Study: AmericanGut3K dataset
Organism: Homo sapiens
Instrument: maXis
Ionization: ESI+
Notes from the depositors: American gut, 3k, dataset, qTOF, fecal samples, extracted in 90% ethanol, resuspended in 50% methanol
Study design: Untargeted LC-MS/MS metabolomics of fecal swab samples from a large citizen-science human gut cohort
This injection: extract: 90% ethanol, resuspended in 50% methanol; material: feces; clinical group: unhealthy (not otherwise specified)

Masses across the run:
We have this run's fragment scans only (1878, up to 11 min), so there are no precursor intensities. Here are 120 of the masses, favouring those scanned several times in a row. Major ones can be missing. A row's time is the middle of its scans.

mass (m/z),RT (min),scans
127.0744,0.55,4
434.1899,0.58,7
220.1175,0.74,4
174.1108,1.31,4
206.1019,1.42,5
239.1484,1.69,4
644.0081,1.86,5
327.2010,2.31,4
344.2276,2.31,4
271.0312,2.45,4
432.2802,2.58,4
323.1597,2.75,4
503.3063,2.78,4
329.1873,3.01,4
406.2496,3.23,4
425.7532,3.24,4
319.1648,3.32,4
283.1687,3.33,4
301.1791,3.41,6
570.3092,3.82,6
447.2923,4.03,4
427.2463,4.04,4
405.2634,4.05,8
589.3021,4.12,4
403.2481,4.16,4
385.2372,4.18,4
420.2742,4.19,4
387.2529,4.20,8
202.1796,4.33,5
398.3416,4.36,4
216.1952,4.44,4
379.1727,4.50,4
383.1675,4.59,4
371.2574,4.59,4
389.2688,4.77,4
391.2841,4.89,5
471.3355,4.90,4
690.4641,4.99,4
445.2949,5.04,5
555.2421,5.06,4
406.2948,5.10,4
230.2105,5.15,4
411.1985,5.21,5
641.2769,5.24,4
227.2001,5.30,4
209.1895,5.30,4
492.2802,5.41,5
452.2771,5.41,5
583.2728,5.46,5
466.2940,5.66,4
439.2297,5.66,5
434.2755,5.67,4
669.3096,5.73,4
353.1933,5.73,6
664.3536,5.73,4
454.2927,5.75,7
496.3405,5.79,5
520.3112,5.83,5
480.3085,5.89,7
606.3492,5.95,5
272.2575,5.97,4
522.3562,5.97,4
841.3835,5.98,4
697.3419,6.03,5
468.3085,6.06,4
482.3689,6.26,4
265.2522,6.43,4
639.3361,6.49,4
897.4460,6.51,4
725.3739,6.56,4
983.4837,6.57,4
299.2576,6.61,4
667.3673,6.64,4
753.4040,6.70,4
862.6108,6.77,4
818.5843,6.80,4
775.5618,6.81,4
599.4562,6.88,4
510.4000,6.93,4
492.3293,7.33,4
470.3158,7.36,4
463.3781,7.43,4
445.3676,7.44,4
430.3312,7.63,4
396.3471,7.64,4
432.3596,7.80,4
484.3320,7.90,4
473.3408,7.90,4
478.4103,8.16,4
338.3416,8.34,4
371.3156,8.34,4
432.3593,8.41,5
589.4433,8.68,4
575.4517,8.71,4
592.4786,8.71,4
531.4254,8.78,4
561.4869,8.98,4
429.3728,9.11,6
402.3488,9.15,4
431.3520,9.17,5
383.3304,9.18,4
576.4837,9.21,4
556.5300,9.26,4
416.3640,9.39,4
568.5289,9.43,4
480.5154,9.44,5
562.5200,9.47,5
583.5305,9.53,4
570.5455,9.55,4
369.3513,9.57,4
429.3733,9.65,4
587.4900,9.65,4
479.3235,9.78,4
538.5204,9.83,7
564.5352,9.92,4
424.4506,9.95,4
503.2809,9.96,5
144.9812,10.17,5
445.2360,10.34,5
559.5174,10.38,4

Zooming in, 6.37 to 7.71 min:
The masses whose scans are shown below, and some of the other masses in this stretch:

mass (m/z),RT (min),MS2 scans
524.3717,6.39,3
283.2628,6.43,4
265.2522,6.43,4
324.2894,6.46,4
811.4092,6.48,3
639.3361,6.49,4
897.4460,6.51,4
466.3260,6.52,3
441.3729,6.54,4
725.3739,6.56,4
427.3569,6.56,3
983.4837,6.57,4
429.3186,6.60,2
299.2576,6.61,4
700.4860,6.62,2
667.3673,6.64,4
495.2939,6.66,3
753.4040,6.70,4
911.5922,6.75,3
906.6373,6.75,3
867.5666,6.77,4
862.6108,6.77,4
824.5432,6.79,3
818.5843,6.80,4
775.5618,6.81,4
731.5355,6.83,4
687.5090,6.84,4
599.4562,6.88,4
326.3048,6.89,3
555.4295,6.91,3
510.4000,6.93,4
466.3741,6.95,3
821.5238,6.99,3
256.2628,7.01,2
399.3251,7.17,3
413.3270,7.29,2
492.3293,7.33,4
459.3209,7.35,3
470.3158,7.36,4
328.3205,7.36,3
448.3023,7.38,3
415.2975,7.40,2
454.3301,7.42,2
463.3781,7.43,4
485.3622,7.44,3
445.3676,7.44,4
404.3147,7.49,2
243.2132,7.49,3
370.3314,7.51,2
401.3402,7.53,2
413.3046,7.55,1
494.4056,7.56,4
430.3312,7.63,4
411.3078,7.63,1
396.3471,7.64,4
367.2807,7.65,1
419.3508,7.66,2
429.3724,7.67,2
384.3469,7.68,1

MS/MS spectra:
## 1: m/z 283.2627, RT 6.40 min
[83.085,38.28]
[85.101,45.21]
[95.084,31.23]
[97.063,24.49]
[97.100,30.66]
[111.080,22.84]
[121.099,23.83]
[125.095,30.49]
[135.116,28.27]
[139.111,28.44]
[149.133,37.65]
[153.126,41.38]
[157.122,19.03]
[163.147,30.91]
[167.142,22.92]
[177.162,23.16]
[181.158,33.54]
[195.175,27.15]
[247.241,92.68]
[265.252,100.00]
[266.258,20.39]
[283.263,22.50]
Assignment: Composition C18H35O2+; not identified further. Confidence 1.00.
Assigned peaks: 83.085 C6H11+ | 85.101 C6H13+ | 95.084 C7H11+ | 97.063 C6H9O+ | 97.100 C7H13+ | 111.080 C7H11O+ | 125.095 C8H13O+ | 135.116 C10H15+ | 139.111 C9H15O+ | 149.133 C11H17+ | 153.126 C10H17O+ | 167.142 C11H19O+ | 181.158 C12H21O+ | 247.241 C18H31+ | 265.252 C18H33O+ | 283.263 C18H35O2+ precursor

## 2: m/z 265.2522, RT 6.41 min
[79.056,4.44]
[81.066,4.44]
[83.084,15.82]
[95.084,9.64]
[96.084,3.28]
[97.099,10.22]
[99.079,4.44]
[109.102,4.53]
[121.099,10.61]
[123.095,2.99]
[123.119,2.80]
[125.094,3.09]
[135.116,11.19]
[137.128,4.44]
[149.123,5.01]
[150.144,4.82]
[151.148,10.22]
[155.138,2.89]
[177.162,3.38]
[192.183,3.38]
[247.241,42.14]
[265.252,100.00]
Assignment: Composition C18H33O+; not identified further. A better scan would help confirm this. Confidence 0.98.
Assigned peaks: 83.084 C6H11+ | 95.084 C7H11+ | 99.079 C6H11O+ | 135.116 C10H15+ | 151.148 C11H19+ | 177.162 C13H21+ | 247.241 C18H31+ | 265.252 C18H33O+ precursor

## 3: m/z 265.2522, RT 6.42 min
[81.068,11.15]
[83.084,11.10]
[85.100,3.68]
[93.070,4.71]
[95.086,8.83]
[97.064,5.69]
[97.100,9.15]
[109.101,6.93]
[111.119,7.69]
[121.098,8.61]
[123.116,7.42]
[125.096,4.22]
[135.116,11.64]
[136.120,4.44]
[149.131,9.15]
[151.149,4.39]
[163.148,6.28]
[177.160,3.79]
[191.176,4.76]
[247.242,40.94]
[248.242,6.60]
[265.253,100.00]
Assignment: Composition C18H33O+; not identified further. A better scan would help confirm this.

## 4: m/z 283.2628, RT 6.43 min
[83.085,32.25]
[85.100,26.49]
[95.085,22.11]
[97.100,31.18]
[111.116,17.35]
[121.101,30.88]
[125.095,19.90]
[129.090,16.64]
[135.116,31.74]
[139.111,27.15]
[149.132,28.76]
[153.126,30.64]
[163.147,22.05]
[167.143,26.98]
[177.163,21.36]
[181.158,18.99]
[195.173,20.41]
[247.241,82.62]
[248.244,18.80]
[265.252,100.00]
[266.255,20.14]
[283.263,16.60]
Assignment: Composition C18H35O2+; not identified further. Confidence 1.00.
Assigned peaks: 83.085 C6H11+ | 85.100 C6H13+ | 95.085 C7H11+ | 97.100 C7H13+ | 111.116 C8H15+ | 121.101 C9H13+ | 125.095 C8H13O+ | 129.090 C7H13O2+ | 135.116 C10H15+ | 139.111 C9H15O+ | 149.132 C11H17+ | 153.126 C10H17O+ | 167.143 C11H19O+ | 181.158 C12H21O+ | 195.173 C13H23O+ | 247.241 C18H31+ | 265.252 C18H33O+ | 283.263 C18H35O2+ precursor

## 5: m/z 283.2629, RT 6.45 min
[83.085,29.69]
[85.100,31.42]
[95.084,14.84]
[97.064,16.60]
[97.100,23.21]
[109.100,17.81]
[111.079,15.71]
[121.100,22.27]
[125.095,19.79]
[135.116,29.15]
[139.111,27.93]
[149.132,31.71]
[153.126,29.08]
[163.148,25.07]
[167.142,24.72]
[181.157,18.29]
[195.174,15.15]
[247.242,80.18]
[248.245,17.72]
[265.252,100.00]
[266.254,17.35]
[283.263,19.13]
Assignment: Composition C18H35O2+; not identified further. Confidence 1.00.
Assigned peaks: 83.085 C6H11+ | 85.100 C6H13+ | 95.084 C7H11+ | 97.064 C6H9O+ | 97.100 C7H13+ | 109.100 C8H13+ | 111.079 C7H11O+ | 121.100 C9H13+ | 125.095 C8H13O+ | 135.116 C10H15+ | 139.111 C9H15O+ | 149.132 C11H17+ | 153.126 C10H17O+ | 167.142 C11H19O+ | 181.157 C12H21O+ | 265.252 C18H33O+ | 283.263 C18H35O2+ precursor

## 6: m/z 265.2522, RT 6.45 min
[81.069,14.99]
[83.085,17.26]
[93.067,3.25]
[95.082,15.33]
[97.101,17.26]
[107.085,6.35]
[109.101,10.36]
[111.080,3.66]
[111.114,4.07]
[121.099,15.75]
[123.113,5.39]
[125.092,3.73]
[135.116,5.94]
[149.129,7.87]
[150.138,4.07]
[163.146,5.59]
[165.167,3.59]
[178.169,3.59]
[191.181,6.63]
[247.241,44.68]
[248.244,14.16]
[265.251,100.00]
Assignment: Composition C18H33O+; not identified further. A better scan would help confirm this. Confidence 0.98.
Assigned peaks: 81.069 C6H9+ | 83.085 C6H11+ | 97.101 C7H13+ | 107.085 C8H11+ | 109.101 C8H13+ | 111.080 C7H11O+ | 135.116 C10H15+ | 247.241 C18H31+ | 265.251 C18H33O+ precursor

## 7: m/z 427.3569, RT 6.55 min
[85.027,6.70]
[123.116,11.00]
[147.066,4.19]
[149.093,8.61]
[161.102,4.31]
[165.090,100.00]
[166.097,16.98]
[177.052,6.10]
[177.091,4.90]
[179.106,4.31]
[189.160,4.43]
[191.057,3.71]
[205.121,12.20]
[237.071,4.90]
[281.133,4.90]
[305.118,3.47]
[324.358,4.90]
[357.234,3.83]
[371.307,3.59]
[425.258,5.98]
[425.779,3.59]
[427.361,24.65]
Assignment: C29H47O2+; most likely C29H46O2 as [M+H]+. No structure assigned. Confidence 0.95. Likely class: Prenol lipids.
Assigned peaks: 123.116 C9H15+ | 165.090 C10H13O2+ | 166.097 C10H14O2+• | 179.106 C11H15O2+ | 205.121 C13H17O2+
Candidates for C29H46O2 [M+H]+, with the chance of each: CC(C)=CCCC(C)=CCCC(C)CCCC1(C)CCc2c(C)c(O)c(C)c(C)c2O1, p=0.30 | C=CC(C(C)CCC=C(C)CCCC(C)C)C1(C)CCc2c(C)c(O)c(C)c(C)c2O1, p=0.05 | Cc1c(C)c2c(c(C)c1O)CCC(C)(CCCC(C)CC=CC(C)C=CCC(C)C)O2, p=0.04 | CC(C)=CCCC(C)CCCC(C)=CCCC1(C)CCc2c(C)c(O)c(C)c(C)c2O1 (in silico), p=0.03 | something else, p=0.58

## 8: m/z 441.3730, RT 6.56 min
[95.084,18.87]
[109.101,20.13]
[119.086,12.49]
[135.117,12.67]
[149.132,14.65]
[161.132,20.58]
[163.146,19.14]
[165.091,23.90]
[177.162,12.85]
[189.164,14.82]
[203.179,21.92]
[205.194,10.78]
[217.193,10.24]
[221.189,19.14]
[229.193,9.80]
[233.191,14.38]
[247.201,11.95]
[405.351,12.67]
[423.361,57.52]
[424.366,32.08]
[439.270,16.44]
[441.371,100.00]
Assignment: Composition C30H49O2+; not identified further. Confidence 1.00.
Assigned peaks: 109.101 C8H13+ | 119.086 C9H11+ | 135.117 C10H15+ | 149.132 C11H17+ | 161.132 C12H17+ | 163.146 C12H19+ | 165.091 C10H13O2+ | 177.162 C13H21+ | 203.179 C15H23+ | 205.194 C15H25+ | 217.193 C16H25+ | 221.189 C15H25O+ | 229.193 C17H25+ | 405.351 C30H45+ | 423.361 C30H47O+ | 424.366 C30H48O+• | 441.371 C30H49O2+ precursor

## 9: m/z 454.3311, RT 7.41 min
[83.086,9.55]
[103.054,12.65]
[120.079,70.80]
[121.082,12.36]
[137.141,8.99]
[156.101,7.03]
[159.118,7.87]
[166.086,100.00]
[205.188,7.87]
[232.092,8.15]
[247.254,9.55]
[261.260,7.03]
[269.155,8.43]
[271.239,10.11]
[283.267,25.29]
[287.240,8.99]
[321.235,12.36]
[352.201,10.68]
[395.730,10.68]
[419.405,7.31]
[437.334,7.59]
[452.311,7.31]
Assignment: C29H44NO3+; most likely C29H43NO3 as [M+H]+. No structure assigned. Confidence 0.97. Likely class: Carboxylic acids and derivatives.
Assigned peaks: 103.054 C8H7+ | 156.101 C8H14NO2+ | 166.086 C9H12NO2+ | 271.239 C20H31+ | 352.201 C23H28O3+•

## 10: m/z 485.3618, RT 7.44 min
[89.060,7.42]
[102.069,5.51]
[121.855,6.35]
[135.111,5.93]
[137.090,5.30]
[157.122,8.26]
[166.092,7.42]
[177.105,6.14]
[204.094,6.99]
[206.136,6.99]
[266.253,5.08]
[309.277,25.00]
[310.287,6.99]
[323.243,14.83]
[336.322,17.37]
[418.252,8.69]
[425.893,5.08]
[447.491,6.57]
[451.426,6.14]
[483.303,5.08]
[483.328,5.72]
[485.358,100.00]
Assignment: Composition C29H50NaO4+; not identified further. Another ion of the same compound would help confirm this.

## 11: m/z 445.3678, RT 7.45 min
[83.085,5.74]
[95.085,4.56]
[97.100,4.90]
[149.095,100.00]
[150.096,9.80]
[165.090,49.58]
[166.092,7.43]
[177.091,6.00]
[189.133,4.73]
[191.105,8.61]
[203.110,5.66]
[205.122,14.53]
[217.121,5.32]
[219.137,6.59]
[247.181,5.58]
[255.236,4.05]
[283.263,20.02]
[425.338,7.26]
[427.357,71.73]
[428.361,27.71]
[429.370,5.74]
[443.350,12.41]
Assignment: Composition C29H49O3+; not identified further. Confidence 0.96. Likely class: Prenol lipids.
Assigned peaks: 83.085 C6H11+ | 95.085 C7H11+ | 97.100 C7H13+ | 149.095 C10H13O+ | 165.090 C10H13O2+ | 191.105 C12H15O2+ | 205.122 C13H17O2+ | 217.121 C14H17O2+ | 219.137 C14H19O2+ | 427.357 C29H47O2+

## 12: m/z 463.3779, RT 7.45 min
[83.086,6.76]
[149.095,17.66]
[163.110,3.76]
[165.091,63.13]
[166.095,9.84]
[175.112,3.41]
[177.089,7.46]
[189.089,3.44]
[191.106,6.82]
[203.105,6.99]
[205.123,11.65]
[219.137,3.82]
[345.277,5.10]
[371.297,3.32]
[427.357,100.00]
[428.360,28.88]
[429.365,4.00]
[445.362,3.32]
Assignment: Composition C29H51O4+; not identified further. A better scan would help confirm this.

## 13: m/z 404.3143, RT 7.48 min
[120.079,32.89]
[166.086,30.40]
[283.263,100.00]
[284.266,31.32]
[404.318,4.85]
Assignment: Composition C25H42NO3+; not identified further. A better scan would help confirm this.

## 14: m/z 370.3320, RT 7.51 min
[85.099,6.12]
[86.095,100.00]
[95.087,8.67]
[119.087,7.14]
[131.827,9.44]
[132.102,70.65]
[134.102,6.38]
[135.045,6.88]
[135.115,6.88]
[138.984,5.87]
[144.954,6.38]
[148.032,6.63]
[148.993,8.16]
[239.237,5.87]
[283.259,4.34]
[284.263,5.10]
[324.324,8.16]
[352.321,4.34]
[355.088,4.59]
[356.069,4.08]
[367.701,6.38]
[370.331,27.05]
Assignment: Composition C22H44NO3+; not identified further. A better scan would help confirm this. Confidence 0.98.
Assigned peaks: 86.095 C5H12N+ | 132.102 C6H14NO2+ | 135.115 C10H15+ | 324.324 C21H42NO+ | 370.331 C22H44NO3+ precursor

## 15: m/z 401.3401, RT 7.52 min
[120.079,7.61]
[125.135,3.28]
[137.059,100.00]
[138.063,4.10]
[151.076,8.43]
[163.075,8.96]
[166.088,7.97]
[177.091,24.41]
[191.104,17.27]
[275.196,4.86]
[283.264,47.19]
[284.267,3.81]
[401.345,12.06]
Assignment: C27H45O2+; most likely C27H44O2 as [M+H]+. No structure assigned. A better scan would help confirm this. Confidence 0.76.
Assigned peaks: 137.059 C8H9O2+ | 163.075 C10H11O2+ | 177.091 C11H13O2+
Candidates for C27H44O2 [M+H]+, with the chance of each: 2,8-dimethyl-2-(4,8,12-trimethyltridecyl)chromen-6-ol, Cc1cc(O)cc2c1OC(C)(CCCC(C)CCCC(C)CCCC(C)C)C=C2, p=0.11 | CC(=CCCC1(C)CCc2cc(O)cc(C)c2O1)CCCC(C)CCCC(C)C, p=0.09 | CC(=CCCC(C)CCCC1(C)CCc2cc(O)cc(C)c2O1)CCCC(C)C, p=0.09 | something else, p=0.71

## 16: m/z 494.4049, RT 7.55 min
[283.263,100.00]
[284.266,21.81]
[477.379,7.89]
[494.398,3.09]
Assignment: Composition C26H56NO7+; not identified further. Much of the strong signal is not assigned to this ion.

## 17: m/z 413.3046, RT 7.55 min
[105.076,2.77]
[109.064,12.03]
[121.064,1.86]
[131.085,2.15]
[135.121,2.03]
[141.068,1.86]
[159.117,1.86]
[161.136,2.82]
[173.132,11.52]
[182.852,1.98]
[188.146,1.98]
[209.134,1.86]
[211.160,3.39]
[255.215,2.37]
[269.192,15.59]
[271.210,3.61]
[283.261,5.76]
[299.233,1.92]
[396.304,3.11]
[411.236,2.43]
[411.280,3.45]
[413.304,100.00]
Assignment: Composition C27H41O3+; not identified further.

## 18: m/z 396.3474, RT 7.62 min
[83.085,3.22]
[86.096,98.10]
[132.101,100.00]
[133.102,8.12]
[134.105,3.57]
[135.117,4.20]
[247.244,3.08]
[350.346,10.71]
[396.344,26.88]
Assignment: [M+H]+ of FA 18:1 amide of leucine, C24H45NO3; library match, given at the level the spectrum supports. (N-acyl amide).
Assigned peaks: 83.085 C6H11+ | 86.096 C5H12N+ | 132.101 C6H14NO2+ | 135.117 C10H15+ | 396.344 C24H46NO3+ precursor

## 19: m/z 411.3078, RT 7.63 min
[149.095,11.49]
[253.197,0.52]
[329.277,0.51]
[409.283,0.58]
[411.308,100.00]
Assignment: C22H44NaO5+; most likely C22H44O5 as [M+Na]+. No structure assigned. Confidence 0.92. Likely class: Fatty Acyls. Another ion of the same compound would help confirm this.
Assigned peaks: 149.095 C10H13O+ | 411.308 C22H44NaO5+ precursor

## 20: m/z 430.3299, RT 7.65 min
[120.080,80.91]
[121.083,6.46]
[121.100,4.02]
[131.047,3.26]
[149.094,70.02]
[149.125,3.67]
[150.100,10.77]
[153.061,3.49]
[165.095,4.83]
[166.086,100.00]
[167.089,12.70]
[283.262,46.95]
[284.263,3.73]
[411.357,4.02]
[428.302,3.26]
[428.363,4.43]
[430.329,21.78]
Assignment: Composition C27H44NO3+; not identified further. A better scan would help confirm this. Confidence 0.97.
Assigned peaks: 120.080 C8H10N+ | 121.100 C9H13+ | 149.094 C10H13O+ | 166.086 C9H12NO2+ | 283.262 C18H35O2+ | 430.329 C27H44NO3+ precursor

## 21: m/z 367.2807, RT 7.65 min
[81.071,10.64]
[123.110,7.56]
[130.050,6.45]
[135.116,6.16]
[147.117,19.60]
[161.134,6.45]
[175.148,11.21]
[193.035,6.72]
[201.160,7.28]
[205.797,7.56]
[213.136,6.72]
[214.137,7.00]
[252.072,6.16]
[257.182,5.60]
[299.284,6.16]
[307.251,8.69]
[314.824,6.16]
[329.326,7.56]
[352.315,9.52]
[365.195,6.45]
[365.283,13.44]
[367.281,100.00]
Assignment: Best ion formula, uncertain: C20H40NaO4+. A better scan would help confirm this.

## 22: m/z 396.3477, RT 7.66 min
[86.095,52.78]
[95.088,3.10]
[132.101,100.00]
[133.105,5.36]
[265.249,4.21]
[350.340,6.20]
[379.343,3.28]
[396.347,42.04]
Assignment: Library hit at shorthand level: FA 18:1 amide of leucine | C24H45NO3 | [M+H]+. Class: N-acyl amide.
Assigned peaks: 86.095 C5H12N+ | 132.101 C6H14NO2+ | 350.340 C23H44NO+ | 396.347 C24H46NO3+ precursor

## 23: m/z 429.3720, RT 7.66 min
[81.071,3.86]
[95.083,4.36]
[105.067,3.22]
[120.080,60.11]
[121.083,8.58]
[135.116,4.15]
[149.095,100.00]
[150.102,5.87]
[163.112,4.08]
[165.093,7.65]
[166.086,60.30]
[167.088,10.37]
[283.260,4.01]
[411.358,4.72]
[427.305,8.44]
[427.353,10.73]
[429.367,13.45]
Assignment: By mass alone: 166.086 C9H12NO2+, 150.102 C8H12N3+, 120.080 C8H10N+.

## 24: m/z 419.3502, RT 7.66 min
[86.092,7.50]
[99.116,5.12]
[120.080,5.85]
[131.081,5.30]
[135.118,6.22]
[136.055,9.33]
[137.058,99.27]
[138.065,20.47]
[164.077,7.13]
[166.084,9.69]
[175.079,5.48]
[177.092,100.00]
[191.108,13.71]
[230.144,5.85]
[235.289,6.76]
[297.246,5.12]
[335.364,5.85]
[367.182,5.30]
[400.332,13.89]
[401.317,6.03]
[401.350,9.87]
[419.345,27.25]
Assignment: Best ion formula, uncertain: C27H47O3+. A better scan would help confirm this.

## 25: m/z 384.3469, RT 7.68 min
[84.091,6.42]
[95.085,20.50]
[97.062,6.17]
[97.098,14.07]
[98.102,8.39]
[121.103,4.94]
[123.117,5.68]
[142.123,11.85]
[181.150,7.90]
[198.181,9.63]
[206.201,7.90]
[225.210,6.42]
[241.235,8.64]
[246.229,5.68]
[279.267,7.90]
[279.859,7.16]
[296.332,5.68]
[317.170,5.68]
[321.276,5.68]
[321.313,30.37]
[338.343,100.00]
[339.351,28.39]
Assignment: Composition C23H46NO3+; not identified further.

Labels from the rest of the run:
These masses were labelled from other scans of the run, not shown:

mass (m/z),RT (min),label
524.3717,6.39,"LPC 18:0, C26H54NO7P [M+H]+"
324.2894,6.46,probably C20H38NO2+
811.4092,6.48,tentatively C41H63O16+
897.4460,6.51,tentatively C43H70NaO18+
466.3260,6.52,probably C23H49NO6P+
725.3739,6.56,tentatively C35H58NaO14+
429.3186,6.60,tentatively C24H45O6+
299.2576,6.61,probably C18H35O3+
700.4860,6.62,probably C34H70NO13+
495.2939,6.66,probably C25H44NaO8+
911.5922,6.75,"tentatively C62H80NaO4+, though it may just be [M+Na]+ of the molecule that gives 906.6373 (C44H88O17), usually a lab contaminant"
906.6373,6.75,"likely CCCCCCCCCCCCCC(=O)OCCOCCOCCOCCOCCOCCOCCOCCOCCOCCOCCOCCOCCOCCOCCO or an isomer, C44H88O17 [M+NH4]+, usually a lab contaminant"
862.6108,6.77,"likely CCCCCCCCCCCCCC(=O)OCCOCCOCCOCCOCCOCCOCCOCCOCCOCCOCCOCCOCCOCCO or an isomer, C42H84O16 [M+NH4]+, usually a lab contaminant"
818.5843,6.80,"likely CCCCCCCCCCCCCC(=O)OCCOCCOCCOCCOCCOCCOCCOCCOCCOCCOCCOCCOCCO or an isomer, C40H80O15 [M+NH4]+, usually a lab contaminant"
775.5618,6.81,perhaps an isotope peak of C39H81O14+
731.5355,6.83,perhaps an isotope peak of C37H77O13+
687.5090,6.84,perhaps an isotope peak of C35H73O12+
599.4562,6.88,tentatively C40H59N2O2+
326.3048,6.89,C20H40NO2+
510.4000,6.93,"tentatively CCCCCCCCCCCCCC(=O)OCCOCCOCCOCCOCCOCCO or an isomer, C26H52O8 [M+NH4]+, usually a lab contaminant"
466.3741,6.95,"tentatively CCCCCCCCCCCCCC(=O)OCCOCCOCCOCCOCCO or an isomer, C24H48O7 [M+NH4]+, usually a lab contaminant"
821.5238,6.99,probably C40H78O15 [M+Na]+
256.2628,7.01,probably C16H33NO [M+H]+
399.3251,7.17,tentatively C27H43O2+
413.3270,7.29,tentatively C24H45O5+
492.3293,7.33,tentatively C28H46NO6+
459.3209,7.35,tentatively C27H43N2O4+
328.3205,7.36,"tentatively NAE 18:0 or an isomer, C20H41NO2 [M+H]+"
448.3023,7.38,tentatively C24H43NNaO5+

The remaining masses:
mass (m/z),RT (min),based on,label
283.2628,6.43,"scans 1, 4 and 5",C18H35O2+
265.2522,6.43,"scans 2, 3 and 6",probably C18H33O+
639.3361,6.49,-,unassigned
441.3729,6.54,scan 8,C30H49O2+
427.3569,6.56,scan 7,probably C29H46O2 [M+H]+
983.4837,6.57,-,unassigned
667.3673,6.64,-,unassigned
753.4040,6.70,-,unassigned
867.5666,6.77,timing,"probably [M+Na]+ of the molecule that gives 862.6108 (C42H84O16), usually a lab contaminant"
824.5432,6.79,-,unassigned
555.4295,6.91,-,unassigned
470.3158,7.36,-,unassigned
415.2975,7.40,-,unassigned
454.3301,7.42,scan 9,probably C29H43NO3 [M+H]+
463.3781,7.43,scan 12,probably C29H51O4+
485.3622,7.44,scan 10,probably C29H50NaO4+
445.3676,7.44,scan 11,C29H49O3+
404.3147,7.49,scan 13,probably C25H42NO3+
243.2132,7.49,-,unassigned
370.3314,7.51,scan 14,probably C22H44NO3+
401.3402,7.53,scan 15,probably C27H44O2 [M+H]+
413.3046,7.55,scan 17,probably C27H41O3+
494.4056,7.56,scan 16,probably C26H56NO7+ (the spectrum may be mixed)
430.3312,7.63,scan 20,probably C27H44NO3+
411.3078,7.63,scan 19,probably C22H44O5 [M+Na]+
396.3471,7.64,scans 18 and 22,"putatively FA 18:1 amide of leucine, C24H45NO3 [M+H]+"
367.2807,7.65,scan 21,tentatively C20H40NaO4+
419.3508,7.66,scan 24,tentatively C27H47O3+
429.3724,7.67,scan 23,unassigned
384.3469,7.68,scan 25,probably C23H46NO3+

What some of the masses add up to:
- At 6.77 min, 2 masses probably come from one molecule, likely CCCCCCCCCCCCCC(=O)OCCOCCOCCOCCOCCOCCOCCOCCOCCOCCOCCOCCOCCOCCO or an isomer (C42H84O16), usually a lab contaminant: 862.6108 [M+NH4]+ and 867.5666 [M+Na]+.